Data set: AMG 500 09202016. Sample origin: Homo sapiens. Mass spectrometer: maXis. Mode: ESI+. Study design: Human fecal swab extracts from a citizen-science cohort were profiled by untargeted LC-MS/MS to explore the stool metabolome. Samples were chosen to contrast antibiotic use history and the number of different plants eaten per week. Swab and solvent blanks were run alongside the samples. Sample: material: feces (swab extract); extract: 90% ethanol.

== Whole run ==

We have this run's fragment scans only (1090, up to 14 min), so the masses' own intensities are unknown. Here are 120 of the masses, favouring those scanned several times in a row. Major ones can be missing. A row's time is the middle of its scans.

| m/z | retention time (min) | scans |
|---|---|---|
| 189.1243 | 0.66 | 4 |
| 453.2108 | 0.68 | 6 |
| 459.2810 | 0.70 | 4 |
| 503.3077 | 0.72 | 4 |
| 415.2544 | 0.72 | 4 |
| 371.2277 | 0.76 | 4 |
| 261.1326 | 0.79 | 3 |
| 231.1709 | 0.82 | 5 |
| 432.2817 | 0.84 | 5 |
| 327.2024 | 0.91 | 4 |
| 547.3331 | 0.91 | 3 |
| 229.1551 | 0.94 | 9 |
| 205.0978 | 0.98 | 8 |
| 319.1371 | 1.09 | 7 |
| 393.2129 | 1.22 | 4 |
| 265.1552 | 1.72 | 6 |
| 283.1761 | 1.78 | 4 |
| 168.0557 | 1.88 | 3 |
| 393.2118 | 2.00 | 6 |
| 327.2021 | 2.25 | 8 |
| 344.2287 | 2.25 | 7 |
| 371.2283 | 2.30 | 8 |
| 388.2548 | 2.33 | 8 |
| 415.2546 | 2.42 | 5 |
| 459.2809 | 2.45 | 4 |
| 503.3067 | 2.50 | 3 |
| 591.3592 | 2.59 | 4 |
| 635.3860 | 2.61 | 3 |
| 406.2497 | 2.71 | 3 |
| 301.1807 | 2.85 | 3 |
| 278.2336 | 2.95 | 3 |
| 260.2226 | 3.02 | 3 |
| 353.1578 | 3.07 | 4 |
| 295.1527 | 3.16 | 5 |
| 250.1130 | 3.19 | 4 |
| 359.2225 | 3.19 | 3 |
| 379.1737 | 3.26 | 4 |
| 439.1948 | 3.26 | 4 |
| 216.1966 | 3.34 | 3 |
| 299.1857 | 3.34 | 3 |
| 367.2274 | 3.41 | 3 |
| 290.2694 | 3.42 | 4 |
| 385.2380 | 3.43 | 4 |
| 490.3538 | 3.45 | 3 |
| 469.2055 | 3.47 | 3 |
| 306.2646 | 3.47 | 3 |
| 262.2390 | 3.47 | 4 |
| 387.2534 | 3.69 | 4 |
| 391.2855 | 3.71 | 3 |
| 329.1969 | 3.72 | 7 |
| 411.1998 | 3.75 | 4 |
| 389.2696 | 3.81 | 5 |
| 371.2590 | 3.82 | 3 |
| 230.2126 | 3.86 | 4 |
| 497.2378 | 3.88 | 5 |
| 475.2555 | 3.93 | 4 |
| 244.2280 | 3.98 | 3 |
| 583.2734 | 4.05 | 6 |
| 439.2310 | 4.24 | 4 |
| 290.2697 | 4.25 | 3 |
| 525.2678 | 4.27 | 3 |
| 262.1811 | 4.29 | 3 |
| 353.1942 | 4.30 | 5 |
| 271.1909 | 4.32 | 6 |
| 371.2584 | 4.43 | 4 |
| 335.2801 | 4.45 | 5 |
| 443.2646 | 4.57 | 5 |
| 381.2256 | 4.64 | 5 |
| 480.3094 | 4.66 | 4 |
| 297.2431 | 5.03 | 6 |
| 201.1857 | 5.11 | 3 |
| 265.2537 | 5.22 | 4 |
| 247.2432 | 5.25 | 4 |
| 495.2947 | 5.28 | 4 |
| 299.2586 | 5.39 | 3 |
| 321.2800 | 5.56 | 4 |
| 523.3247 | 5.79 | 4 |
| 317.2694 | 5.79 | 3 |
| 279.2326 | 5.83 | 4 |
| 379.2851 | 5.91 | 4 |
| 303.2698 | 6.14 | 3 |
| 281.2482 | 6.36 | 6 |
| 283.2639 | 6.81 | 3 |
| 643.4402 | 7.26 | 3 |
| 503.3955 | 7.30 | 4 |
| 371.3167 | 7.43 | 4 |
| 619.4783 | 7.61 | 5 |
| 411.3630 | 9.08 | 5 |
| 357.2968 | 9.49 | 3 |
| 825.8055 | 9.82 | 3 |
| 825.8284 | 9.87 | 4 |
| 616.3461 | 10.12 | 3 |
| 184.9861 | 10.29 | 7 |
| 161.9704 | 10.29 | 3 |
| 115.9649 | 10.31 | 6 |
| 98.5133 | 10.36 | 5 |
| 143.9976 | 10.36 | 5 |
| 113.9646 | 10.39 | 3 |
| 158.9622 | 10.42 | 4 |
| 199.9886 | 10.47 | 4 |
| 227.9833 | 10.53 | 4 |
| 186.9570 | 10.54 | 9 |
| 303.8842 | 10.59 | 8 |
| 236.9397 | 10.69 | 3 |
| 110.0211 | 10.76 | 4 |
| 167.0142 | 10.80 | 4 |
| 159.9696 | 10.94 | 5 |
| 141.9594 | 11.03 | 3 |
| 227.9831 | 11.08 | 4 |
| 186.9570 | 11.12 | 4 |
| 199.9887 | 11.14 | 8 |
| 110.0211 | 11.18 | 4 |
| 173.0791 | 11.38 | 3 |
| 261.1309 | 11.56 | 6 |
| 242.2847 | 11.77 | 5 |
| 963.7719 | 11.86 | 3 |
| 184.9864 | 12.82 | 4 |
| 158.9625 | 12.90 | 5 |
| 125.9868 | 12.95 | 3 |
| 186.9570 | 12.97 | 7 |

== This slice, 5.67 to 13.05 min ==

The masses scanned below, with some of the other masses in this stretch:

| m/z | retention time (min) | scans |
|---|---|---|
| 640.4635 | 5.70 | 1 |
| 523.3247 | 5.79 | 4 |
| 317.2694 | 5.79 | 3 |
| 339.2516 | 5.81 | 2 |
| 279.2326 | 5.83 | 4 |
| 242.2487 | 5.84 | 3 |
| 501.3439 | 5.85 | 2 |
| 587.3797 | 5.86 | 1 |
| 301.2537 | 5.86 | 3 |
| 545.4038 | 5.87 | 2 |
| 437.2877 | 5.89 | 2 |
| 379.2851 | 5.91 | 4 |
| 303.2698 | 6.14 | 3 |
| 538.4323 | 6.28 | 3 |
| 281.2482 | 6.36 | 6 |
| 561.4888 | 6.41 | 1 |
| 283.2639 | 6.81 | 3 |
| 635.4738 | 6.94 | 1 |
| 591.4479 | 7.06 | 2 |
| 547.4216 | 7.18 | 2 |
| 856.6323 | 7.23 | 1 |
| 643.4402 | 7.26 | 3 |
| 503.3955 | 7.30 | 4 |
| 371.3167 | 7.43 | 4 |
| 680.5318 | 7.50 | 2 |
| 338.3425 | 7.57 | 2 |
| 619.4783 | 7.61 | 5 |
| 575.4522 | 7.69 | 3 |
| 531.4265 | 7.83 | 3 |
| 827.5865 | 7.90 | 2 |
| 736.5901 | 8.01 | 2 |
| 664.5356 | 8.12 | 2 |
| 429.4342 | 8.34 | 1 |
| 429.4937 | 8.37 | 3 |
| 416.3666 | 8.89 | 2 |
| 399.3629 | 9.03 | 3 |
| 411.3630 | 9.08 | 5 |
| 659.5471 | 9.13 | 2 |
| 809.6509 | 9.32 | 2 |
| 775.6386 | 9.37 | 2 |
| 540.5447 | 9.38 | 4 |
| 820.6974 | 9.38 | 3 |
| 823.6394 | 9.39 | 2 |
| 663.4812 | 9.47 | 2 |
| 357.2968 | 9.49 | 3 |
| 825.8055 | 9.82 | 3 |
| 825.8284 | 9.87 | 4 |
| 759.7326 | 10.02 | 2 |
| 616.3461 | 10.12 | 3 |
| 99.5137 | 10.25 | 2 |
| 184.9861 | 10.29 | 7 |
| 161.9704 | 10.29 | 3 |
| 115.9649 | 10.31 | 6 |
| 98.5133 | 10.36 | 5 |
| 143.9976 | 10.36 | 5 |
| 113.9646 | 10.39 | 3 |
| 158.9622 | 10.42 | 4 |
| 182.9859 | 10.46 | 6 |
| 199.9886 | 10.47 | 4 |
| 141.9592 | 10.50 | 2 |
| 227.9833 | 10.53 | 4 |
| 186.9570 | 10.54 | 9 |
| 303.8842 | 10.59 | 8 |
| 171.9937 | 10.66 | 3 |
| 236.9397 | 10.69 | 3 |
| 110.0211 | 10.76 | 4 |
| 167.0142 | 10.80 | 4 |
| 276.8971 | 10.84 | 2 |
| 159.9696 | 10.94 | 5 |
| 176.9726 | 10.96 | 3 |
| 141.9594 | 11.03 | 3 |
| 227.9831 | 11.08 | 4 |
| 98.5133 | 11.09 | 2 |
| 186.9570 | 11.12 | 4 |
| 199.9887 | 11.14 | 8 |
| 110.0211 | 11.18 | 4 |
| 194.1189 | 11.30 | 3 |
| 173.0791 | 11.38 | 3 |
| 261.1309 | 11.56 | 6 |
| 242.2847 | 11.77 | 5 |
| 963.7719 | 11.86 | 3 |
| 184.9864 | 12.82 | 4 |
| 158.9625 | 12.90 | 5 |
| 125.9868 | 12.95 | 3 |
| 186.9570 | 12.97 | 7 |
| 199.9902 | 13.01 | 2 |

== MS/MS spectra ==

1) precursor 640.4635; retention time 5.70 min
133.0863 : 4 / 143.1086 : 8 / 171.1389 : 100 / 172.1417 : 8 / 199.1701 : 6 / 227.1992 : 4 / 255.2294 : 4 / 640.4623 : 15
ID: Tentatively CCCCCCCCCCCCCCCC(=O)OCCOCCOCCOCCOCCOCCOCCOCC(=O)O or a related isomer (C32H62O11, [M+NH4]+). Another ion of the same compound would help confirm this.
Peak assignments:
- 171.1389 = C10H19O2+
- 199.1701 = C12H23O2+
- 640.4623 = C32H66NO11+ precursor

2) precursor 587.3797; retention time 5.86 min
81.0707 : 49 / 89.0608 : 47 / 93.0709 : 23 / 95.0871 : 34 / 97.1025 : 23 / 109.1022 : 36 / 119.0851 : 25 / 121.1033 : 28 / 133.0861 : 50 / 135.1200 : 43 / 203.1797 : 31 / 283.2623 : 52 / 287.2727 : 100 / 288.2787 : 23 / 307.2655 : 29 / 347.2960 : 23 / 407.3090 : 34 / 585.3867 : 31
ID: Tentative composition C31H55O10+.

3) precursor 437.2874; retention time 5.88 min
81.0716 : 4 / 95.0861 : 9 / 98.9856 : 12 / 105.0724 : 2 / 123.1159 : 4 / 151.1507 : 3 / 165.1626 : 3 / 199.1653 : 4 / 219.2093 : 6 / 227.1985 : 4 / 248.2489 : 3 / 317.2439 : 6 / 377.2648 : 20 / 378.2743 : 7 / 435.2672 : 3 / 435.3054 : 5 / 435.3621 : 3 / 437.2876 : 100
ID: Tentative composition C23H42NaO6+.

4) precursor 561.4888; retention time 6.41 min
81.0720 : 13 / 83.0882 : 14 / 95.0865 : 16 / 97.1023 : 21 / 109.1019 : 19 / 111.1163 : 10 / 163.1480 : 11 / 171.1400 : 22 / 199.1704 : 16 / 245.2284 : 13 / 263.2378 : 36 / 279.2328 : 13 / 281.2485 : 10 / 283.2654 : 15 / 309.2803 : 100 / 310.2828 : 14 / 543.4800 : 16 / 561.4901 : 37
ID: Composition C36H65O4+; not identified further.
Peak assignments:
- 95.0865 = C7H11+
- 97.1023 = C7H13+
- 109.1019 = C8H13+
- 163.1480 = C12H19+
- 199.1704 = C12H23O2+
- 245.2284 = C18H29+
- 263.2378 = C18H31O+
- 279.2328 = C18H31O2+
- 281.2485 = C18H33O2+
- 283.2654 = C18H35O2+
- 309.2803 = C20H37O2+
- 543.4800 = C36H63O3+
- 561.4901 = C36H65O4+ precursor

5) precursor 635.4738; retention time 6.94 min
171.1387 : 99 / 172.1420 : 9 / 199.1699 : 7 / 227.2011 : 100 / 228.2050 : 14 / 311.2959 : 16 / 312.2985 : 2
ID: Tentatively CCCCCCCCCCCC(=O)OCCOCCOCCOCCOCCOCCOCCOC(=O)CCCCCCC or a related isomer (C34H66O10, [M+H]+).
Peak assignments:
- 171.1387 = C10H19O2+
- 199.1699 = C12H23O2+
- 227.2011 = C14H27O2+
- 311.2959 = C20H39O2+

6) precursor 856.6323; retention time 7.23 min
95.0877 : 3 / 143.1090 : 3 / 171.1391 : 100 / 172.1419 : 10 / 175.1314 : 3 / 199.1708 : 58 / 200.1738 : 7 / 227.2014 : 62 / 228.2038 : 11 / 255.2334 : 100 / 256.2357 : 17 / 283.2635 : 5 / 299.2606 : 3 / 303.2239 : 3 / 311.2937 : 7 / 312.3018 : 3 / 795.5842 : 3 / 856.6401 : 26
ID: Ion C44H90NO14+, likely [M+NH4]+ of C44H86O14; structure open.
Ranked candidates for C44H86O14 [M+NH4]+:
- CCCCCCCCCCCC(=O)OCCOCCOCCOCCOCCOCCOCCOCCOCCOCCOCCOC(=O)CCCCCCCCC 25%
- CCCCCCCCCCCCCC(=O)OCCOCCOCCOCCOCCOCCOCCOCCOCCOCCOCCOC(=O)CCCCCCC (in silico) 16%
- other 59%
Peak assignments:
- 171.1391 = C10H19O2+
- 199.1708 = C12H23O2+
- 227.2014 = C14H27O2+
- 255.2334 = C16H31O2+
- 283.2635 = C18H35O2+
- 856.6401 = C44H90NO14+ precursor

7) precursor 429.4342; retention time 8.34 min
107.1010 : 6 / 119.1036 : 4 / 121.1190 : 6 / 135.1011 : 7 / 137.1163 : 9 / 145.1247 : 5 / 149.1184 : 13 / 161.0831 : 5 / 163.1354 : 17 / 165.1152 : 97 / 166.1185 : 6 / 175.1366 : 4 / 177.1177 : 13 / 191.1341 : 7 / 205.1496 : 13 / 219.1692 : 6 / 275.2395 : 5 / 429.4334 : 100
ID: Fragments with one fitting formula: 161.0831 C8H9N4+, 149.1184 C7H17O3+.

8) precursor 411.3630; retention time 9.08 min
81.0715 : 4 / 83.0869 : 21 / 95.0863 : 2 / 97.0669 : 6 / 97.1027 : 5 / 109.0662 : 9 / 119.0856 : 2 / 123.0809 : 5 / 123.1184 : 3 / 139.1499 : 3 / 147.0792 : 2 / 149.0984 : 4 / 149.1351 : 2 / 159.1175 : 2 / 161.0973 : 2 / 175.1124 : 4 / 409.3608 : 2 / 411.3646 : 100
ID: Tentative composition C29H47O+.
Ranked candidates for C29H46O [M+H]+:
- Stigmasta-4,22-dien-3-one, CCC(C=CC(C)C1CCC2C3CCC4=CC(=O)CCC4(C)C3CCC12C)C(C)C 10%
- CC=C(CCC(C)C1CCC2C3CCC4=C(C)C(=O)CC4(C)C3CCC12C)C(C)C 7%
- Stigmasta-4,6-dien-3-one, CCC(CCC(C)C1CCC2C3C=CC4=CC(=O)CCC4(C)C3CCC12C)C(C)C 6%
- CC(C)=C(C)CCC(C)C1CCC2C3C(C)CC4=CC(=O)CCC4(C)C3CCC12C 5%
- C=C(C)C(C)(C)CCC(C)C1CCC2C3CCC4=CC(=O)CCC4(C)C3CCC12C 4%
- other 68%
Peak assignments:
- 83.0869 = C6H11+
- 95.0863 = C7H11+
- 109.0662 = C7H9O+
- 119.0856 = C9H11+
- 123.0809 = C8H11O+
- 123.1184 = C9H15+
- 159.1175 = C12H15+
- 161.0973 = C11H13O+
- 175.1124 = C12H15O+

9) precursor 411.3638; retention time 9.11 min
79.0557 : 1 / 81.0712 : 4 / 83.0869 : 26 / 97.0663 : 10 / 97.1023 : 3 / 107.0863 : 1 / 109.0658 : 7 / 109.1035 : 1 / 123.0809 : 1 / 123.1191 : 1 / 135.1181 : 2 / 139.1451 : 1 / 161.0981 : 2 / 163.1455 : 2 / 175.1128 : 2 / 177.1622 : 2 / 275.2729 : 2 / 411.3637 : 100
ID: Composition C29H47O+; not identified further. A better scan would help confirm this.

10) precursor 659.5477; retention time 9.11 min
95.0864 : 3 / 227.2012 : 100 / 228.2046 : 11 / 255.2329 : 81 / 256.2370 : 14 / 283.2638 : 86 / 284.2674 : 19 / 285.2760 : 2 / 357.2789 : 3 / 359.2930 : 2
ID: Ranked ion formulas (unconfirmed): C38H75O8+, score 0.80; C37H76N2O5P+, score 0.10. The first would be C38H74O8 as [M+H]+. Assuming C38H75O8+: fragments: 283.2638 C18H35O2+, 255.2329 C16H31O2+, 227.2012 C14H27O2+.

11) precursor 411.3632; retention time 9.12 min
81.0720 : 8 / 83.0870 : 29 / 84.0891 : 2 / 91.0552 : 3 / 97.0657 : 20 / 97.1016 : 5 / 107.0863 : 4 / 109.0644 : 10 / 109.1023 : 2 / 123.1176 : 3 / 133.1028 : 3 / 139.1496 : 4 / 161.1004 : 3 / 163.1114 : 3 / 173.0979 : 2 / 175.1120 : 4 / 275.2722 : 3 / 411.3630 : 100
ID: Ion C29H47O+, likely [M+H]+ of C29H46O; structure open. Likely class: Steroids and steroid derivatives. A better scan would help confirm this.
Ranked candidates for C29H46O [M+H]+:
- Stigmasta-4,22-dien-3-one, CCC(C=CC(C)C1CCC2C3CCC4=CC(=O)CCC4(C)C3CCC12C)C(C)C 37%
- other 63%
Peak assignments:
- 91.0552 = C7H7+
- 97.0657 = C6H9O+
- 97.1016 = C7H13+
- 107.0863 = C8H11+
- 109.0644 = C7H9O+
- 109.1023 = C8H13+
- 123.1176 = C9H15+
- 133.1028 = C10H13+
- 139.1496 = C10H19+
- 173.0979 = C12H13O+
- 175.1120 = C12H15O+
- 411.3630 = C29H47O+ precursor

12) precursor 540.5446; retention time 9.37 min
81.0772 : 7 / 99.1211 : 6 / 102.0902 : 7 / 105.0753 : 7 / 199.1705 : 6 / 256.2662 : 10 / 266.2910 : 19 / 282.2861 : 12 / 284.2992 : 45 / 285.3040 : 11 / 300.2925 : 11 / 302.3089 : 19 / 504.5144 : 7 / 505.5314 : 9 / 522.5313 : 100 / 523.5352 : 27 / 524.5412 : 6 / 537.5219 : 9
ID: No annotation.

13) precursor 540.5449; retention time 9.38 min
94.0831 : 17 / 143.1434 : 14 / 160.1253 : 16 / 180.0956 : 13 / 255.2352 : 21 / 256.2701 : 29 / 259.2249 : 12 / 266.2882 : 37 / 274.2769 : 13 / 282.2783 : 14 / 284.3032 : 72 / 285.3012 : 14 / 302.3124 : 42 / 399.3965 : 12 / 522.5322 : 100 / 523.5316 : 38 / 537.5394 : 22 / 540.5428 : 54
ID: Not annotated.

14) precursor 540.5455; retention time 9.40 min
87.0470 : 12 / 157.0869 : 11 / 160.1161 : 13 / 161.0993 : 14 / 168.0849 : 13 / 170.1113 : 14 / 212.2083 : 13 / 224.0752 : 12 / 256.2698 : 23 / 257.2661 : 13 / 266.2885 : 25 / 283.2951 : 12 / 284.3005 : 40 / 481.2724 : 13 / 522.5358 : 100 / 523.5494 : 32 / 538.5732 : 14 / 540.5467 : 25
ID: Precursor loses H2O to 522.5358. Fragments with one fitting formula: 157.0869 C8H13O3+.

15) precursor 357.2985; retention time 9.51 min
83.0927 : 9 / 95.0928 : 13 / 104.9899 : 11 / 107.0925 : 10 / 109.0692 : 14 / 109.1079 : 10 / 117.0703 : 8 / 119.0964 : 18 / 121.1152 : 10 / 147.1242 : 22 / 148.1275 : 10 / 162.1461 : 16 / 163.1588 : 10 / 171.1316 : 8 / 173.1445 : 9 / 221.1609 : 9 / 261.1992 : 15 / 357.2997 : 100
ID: Fragments with one fitting formula: 147.1242 C5H15N4O+, 117.0703 C9H9+.

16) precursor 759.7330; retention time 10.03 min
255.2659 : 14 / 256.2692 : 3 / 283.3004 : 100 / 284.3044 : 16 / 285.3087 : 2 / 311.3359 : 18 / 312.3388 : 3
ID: Ranked ion formulas (unconfirmed): C49H95N2O3+, score 0.09.

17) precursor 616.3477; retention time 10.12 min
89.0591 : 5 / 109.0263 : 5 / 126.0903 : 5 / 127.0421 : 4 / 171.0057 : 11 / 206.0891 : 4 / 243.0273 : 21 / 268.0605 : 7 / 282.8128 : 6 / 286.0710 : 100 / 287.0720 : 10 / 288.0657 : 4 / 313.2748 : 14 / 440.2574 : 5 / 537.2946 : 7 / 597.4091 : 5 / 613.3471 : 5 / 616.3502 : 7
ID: Ion C27H55NO12P+, likely [M+H]+ of C27H54NO12P; structure open.
Peak assignments:
- 171.0057 = C3H8O6P+
- 243.0273 = C6H12O8P+
- 268.0605 = C8H15NO7P+
- 286.0710 = C8H17NO8P+
- 313.2748 = C19H37O3+
- 616.3502 = C27H55NO12P+ precursor

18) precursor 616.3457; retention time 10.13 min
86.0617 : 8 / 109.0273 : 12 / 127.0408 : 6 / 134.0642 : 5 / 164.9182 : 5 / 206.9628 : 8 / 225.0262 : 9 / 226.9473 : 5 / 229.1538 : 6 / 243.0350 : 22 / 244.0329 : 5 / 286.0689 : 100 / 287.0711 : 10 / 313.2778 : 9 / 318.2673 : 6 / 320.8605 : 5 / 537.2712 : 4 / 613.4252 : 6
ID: Ion C27H55NO12P+, likely [M+H]+ of C27H54NO12P; structure open. A better scan would help confirm this.
Peak assignments:
- 225.0262 = C6H9O9+
- 286.0689 = C8H17NO8P+

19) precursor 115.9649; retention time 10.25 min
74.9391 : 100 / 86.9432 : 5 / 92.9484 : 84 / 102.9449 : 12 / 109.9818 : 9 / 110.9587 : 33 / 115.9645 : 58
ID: Reads as inorganic or metal-containing ion.

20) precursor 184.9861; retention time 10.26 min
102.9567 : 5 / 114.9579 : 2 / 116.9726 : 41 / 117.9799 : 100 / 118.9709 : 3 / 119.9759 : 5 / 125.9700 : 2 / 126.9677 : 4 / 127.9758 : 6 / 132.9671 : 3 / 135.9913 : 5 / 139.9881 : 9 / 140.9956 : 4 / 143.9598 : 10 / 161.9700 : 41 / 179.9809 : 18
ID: Reads as inorganic or metal-containing ion.

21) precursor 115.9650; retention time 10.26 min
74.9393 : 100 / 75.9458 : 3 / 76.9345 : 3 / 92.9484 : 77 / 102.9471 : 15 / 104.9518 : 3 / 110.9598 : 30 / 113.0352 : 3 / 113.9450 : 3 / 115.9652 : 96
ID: Reads as inorganic or metal-containing ion.

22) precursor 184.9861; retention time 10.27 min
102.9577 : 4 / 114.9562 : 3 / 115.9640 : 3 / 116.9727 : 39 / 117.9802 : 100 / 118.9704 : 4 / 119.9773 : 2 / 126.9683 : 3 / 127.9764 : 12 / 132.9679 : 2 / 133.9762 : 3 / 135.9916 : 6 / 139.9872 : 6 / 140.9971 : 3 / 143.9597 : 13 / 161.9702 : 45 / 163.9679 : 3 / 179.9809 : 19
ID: Reads as inorganic or metal-containing ion.

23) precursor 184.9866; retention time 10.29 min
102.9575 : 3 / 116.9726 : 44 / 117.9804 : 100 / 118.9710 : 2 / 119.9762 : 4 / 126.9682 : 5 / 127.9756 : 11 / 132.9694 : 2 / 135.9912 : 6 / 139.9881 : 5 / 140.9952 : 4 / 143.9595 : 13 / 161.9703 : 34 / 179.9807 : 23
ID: Reads as inorganic or metal-containing ion.

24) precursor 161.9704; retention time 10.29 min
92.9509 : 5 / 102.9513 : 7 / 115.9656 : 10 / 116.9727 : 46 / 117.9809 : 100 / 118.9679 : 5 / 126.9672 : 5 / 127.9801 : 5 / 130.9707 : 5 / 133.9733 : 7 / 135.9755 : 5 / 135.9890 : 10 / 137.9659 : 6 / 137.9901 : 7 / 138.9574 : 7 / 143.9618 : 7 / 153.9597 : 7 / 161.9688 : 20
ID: Reads as inorganic or metal-containing ion.

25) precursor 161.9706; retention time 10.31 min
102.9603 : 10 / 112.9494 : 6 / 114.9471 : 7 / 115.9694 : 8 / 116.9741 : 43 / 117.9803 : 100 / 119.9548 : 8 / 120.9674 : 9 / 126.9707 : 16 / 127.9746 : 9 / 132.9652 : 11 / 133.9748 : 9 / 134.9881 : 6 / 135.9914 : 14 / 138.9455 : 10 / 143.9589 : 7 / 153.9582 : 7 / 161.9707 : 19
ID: Reads as inorganic or metal-containing ion.

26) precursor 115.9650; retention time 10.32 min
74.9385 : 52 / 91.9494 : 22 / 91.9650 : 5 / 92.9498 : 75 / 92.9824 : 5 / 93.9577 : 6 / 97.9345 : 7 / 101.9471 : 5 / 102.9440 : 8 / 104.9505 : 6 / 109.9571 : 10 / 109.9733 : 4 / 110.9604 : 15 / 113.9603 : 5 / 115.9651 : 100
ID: Reads as inorganic or metal-containing ion.

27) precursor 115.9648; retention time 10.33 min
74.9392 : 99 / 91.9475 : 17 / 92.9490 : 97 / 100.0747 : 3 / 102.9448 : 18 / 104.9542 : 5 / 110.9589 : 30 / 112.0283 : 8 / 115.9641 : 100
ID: Reads as inorganic or metal-containing ion.

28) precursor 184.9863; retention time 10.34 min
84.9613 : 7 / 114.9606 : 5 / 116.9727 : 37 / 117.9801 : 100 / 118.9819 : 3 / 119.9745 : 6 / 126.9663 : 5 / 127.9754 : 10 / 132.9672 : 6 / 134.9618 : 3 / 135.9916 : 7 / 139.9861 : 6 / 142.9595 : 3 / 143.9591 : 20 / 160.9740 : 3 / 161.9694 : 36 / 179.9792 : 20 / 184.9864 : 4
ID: Reads as inorganic or metal-containing ion.

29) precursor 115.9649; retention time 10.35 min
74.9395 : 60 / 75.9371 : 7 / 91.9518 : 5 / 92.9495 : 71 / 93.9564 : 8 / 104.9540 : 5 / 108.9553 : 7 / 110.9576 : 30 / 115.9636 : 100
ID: Reads as inorganic or metal-containing ion.

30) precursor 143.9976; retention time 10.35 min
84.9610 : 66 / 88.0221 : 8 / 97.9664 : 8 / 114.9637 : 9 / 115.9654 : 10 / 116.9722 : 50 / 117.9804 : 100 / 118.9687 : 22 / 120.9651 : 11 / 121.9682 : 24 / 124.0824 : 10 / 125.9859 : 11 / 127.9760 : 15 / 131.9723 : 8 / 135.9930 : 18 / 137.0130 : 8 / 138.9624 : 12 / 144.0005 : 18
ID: Reads as inorganic or metal-containing ion.

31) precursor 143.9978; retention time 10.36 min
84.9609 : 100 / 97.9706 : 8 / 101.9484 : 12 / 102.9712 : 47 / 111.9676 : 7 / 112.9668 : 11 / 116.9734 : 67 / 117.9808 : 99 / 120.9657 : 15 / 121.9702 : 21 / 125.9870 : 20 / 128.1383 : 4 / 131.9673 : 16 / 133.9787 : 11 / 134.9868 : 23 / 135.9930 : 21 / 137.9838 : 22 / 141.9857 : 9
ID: Reads as inorganic or metal-containing ion.

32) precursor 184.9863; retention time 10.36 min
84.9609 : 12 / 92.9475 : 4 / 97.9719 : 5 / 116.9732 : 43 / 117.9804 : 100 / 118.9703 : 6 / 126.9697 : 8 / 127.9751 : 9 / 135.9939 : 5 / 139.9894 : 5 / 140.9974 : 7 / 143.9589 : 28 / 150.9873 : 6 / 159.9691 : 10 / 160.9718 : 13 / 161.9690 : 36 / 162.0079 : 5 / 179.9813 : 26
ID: Reads as inorganic or metal-containing ion.

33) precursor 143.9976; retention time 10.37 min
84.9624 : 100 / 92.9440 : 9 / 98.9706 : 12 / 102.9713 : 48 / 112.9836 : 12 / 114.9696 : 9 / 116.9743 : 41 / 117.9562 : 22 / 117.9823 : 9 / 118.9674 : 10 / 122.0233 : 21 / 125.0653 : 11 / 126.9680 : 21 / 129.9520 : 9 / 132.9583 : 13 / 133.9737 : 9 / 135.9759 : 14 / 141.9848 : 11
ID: Reads as inorganic or metal-containing ion.

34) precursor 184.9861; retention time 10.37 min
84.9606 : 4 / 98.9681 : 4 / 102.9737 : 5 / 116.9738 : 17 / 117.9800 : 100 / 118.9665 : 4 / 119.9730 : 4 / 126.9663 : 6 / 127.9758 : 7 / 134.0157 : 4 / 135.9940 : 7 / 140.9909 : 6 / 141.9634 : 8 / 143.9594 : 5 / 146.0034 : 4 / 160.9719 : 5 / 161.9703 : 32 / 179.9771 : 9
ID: Reads as inorganic or metal-containing ion.

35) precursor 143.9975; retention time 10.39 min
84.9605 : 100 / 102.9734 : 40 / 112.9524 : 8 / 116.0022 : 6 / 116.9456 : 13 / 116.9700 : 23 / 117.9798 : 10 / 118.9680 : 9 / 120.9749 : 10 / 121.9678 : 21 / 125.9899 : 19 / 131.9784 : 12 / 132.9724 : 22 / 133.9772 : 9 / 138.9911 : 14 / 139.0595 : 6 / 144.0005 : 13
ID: Reads as inorganic or metal-containing ion.

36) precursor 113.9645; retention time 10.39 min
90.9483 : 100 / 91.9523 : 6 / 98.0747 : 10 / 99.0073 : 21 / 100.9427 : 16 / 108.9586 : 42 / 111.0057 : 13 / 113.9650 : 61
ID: Reads as inorganic or metal-containing ion.

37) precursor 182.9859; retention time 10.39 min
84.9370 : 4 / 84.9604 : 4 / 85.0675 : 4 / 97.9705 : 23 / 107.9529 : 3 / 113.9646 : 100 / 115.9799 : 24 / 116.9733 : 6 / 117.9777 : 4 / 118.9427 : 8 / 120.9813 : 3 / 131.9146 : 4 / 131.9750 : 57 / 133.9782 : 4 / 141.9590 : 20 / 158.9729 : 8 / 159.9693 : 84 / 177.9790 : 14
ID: Reads as inorganic or metal-containing ion.

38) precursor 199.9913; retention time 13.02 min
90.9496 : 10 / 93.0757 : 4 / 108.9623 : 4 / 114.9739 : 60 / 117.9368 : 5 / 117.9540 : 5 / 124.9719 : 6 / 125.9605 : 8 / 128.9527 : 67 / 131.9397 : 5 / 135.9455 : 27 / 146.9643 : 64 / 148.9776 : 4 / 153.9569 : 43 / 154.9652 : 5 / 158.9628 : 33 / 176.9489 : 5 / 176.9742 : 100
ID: Reads as inorganic or metal-containing ion.

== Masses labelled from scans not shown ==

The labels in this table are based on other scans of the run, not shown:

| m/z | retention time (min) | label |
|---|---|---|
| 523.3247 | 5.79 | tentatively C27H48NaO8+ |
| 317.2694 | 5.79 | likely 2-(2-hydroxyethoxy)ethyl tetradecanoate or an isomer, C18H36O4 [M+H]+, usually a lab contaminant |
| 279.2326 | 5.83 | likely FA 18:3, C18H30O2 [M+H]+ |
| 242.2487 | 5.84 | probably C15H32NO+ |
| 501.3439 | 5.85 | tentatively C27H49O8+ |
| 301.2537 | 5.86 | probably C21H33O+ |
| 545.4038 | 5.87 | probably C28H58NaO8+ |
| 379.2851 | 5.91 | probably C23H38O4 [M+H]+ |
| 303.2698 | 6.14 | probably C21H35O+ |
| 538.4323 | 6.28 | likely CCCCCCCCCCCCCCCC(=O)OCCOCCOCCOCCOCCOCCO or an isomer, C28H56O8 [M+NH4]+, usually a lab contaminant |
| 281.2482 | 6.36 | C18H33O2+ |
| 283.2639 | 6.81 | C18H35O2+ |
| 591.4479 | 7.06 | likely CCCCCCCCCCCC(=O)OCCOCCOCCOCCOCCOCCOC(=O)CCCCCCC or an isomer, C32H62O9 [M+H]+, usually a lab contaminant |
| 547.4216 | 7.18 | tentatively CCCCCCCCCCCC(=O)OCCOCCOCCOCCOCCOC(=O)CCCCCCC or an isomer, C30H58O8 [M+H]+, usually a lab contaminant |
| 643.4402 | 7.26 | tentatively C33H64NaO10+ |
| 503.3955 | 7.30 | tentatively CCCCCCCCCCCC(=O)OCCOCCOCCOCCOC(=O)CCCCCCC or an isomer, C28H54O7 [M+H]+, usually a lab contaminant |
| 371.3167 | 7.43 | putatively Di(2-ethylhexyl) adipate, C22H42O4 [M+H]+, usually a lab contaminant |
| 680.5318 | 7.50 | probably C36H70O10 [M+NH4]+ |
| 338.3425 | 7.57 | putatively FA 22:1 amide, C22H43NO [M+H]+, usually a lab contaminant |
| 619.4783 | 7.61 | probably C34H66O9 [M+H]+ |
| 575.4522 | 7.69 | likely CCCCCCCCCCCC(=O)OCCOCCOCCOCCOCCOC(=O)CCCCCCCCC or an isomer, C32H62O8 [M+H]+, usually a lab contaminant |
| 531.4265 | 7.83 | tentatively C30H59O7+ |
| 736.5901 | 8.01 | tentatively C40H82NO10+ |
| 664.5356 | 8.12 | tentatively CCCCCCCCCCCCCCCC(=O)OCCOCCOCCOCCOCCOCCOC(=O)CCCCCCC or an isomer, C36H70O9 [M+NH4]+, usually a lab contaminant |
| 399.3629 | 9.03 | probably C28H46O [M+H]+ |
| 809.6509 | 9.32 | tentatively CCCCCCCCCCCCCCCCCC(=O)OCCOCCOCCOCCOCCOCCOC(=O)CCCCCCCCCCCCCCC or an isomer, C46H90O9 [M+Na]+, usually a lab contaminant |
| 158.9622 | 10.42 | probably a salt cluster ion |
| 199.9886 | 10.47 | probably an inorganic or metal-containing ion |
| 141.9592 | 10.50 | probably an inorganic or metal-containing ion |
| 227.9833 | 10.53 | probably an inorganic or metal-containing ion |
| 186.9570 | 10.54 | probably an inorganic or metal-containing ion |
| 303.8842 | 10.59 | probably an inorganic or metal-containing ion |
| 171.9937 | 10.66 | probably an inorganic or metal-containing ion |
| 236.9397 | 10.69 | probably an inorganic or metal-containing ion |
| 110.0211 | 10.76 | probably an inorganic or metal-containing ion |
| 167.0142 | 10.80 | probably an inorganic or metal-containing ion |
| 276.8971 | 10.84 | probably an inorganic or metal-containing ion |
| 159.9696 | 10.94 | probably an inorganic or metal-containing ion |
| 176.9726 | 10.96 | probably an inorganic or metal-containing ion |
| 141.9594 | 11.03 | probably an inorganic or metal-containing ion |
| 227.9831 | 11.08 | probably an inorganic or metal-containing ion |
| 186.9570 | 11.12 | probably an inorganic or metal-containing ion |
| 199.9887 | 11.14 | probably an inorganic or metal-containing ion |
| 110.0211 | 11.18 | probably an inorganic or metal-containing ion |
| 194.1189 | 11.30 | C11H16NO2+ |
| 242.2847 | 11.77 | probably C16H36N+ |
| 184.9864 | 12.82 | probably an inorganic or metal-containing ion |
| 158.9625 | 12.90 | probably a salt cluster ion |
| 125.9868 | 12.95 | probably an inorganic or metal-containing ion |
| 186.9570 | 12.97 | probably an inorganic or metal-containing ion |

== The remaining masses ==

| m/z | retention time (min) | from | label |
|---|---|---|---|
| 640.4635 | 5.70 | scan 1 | tentatively CCCCCCCCCCCCCCCC(=O)OCCOCCOCCOCCOCCOCCOCCOCC(=O)O or an isomer, C32H62O11 [M+NH4]+, usually a lab contaminant |
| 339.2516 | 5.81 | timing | probably [M+Na]+ of the molecule that gives 317.2694 (likely 2-(2-hydroxyethoxy)ethyl tetradecanoate or an isomer), usually a lab contaminant |
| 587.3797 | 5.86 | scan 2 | tentatively C31H55O10+ |
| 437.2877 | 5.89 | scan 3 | tentatively C23H42NaO6+ |
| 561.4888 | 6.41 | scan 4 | C36H65O4+ |
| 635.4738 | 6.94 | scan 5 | tentatively CCCCCCCCCCCC(=O)OCCOCCOCCOCCOCCOCCOCCOC(=O)CCCCCCC or an isomer, C34H66O10 [M+H]+, usually a lab contaminant |
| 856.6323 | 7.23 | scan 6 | probably C44H86O14 [M+NH4]+ |
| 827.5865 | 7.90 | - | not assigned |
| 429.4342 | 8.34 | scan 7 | not assigned |
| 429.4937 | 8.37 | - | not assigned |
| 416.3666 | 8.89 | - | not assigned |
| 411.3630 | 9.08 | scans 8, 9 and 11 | probably C29H46O [M+H]+ |
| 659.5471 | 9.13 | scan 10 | not assigned |
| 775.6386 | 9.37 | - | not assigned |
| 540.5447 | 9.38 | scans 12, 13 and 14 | not assigned |
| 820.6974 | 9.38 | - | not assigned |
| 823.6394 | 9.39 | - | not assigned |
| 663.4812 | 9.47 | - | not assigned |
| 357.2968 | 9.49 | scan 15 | not assigned |
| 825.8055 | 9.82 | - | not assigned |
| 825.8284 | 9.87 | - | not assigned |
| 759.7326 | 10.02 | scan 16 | not assigned |
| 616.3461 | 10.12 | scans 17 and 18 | probably C27H54NO12P [M+H]+ |
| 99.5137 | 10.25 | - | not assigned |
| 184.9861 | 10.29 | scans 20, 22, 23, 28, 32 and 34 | probably an inorganic or metal-containing ion |
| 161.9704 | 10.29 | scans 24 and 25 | probably an inorganic or metal-containing ion |
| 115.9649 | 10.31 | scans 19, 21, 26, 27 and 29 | probably an inorganic or metal-containing ion |
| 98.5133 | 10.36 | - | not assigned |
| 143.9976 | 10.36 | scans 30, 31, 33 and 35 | probably an inorganic or metal-containing ion |
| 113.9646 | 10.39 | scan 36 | probably an inorganic or metal-containing ion |
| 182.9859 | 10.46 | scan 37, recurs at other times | probably an inorganic or metal-containing ion (perhaps background, or a peak's tail) |
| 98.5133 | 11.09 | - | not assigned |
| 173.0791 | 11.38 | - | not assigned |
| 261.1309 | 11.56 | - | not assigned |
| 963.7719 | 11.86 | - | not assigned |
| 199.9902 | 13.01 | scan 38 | probably an inorganic or metal-containing ion |

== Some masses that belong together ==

- At 5.79 min, 2 masses probably come from one molecule, likely 2-(2-hydroxyethoxy)ethyl tetradecanoate or an isomer (C18H36O4), usually a lab contaminant: 317.2694 [M+H]+ and 339.2516 [M+Na]+.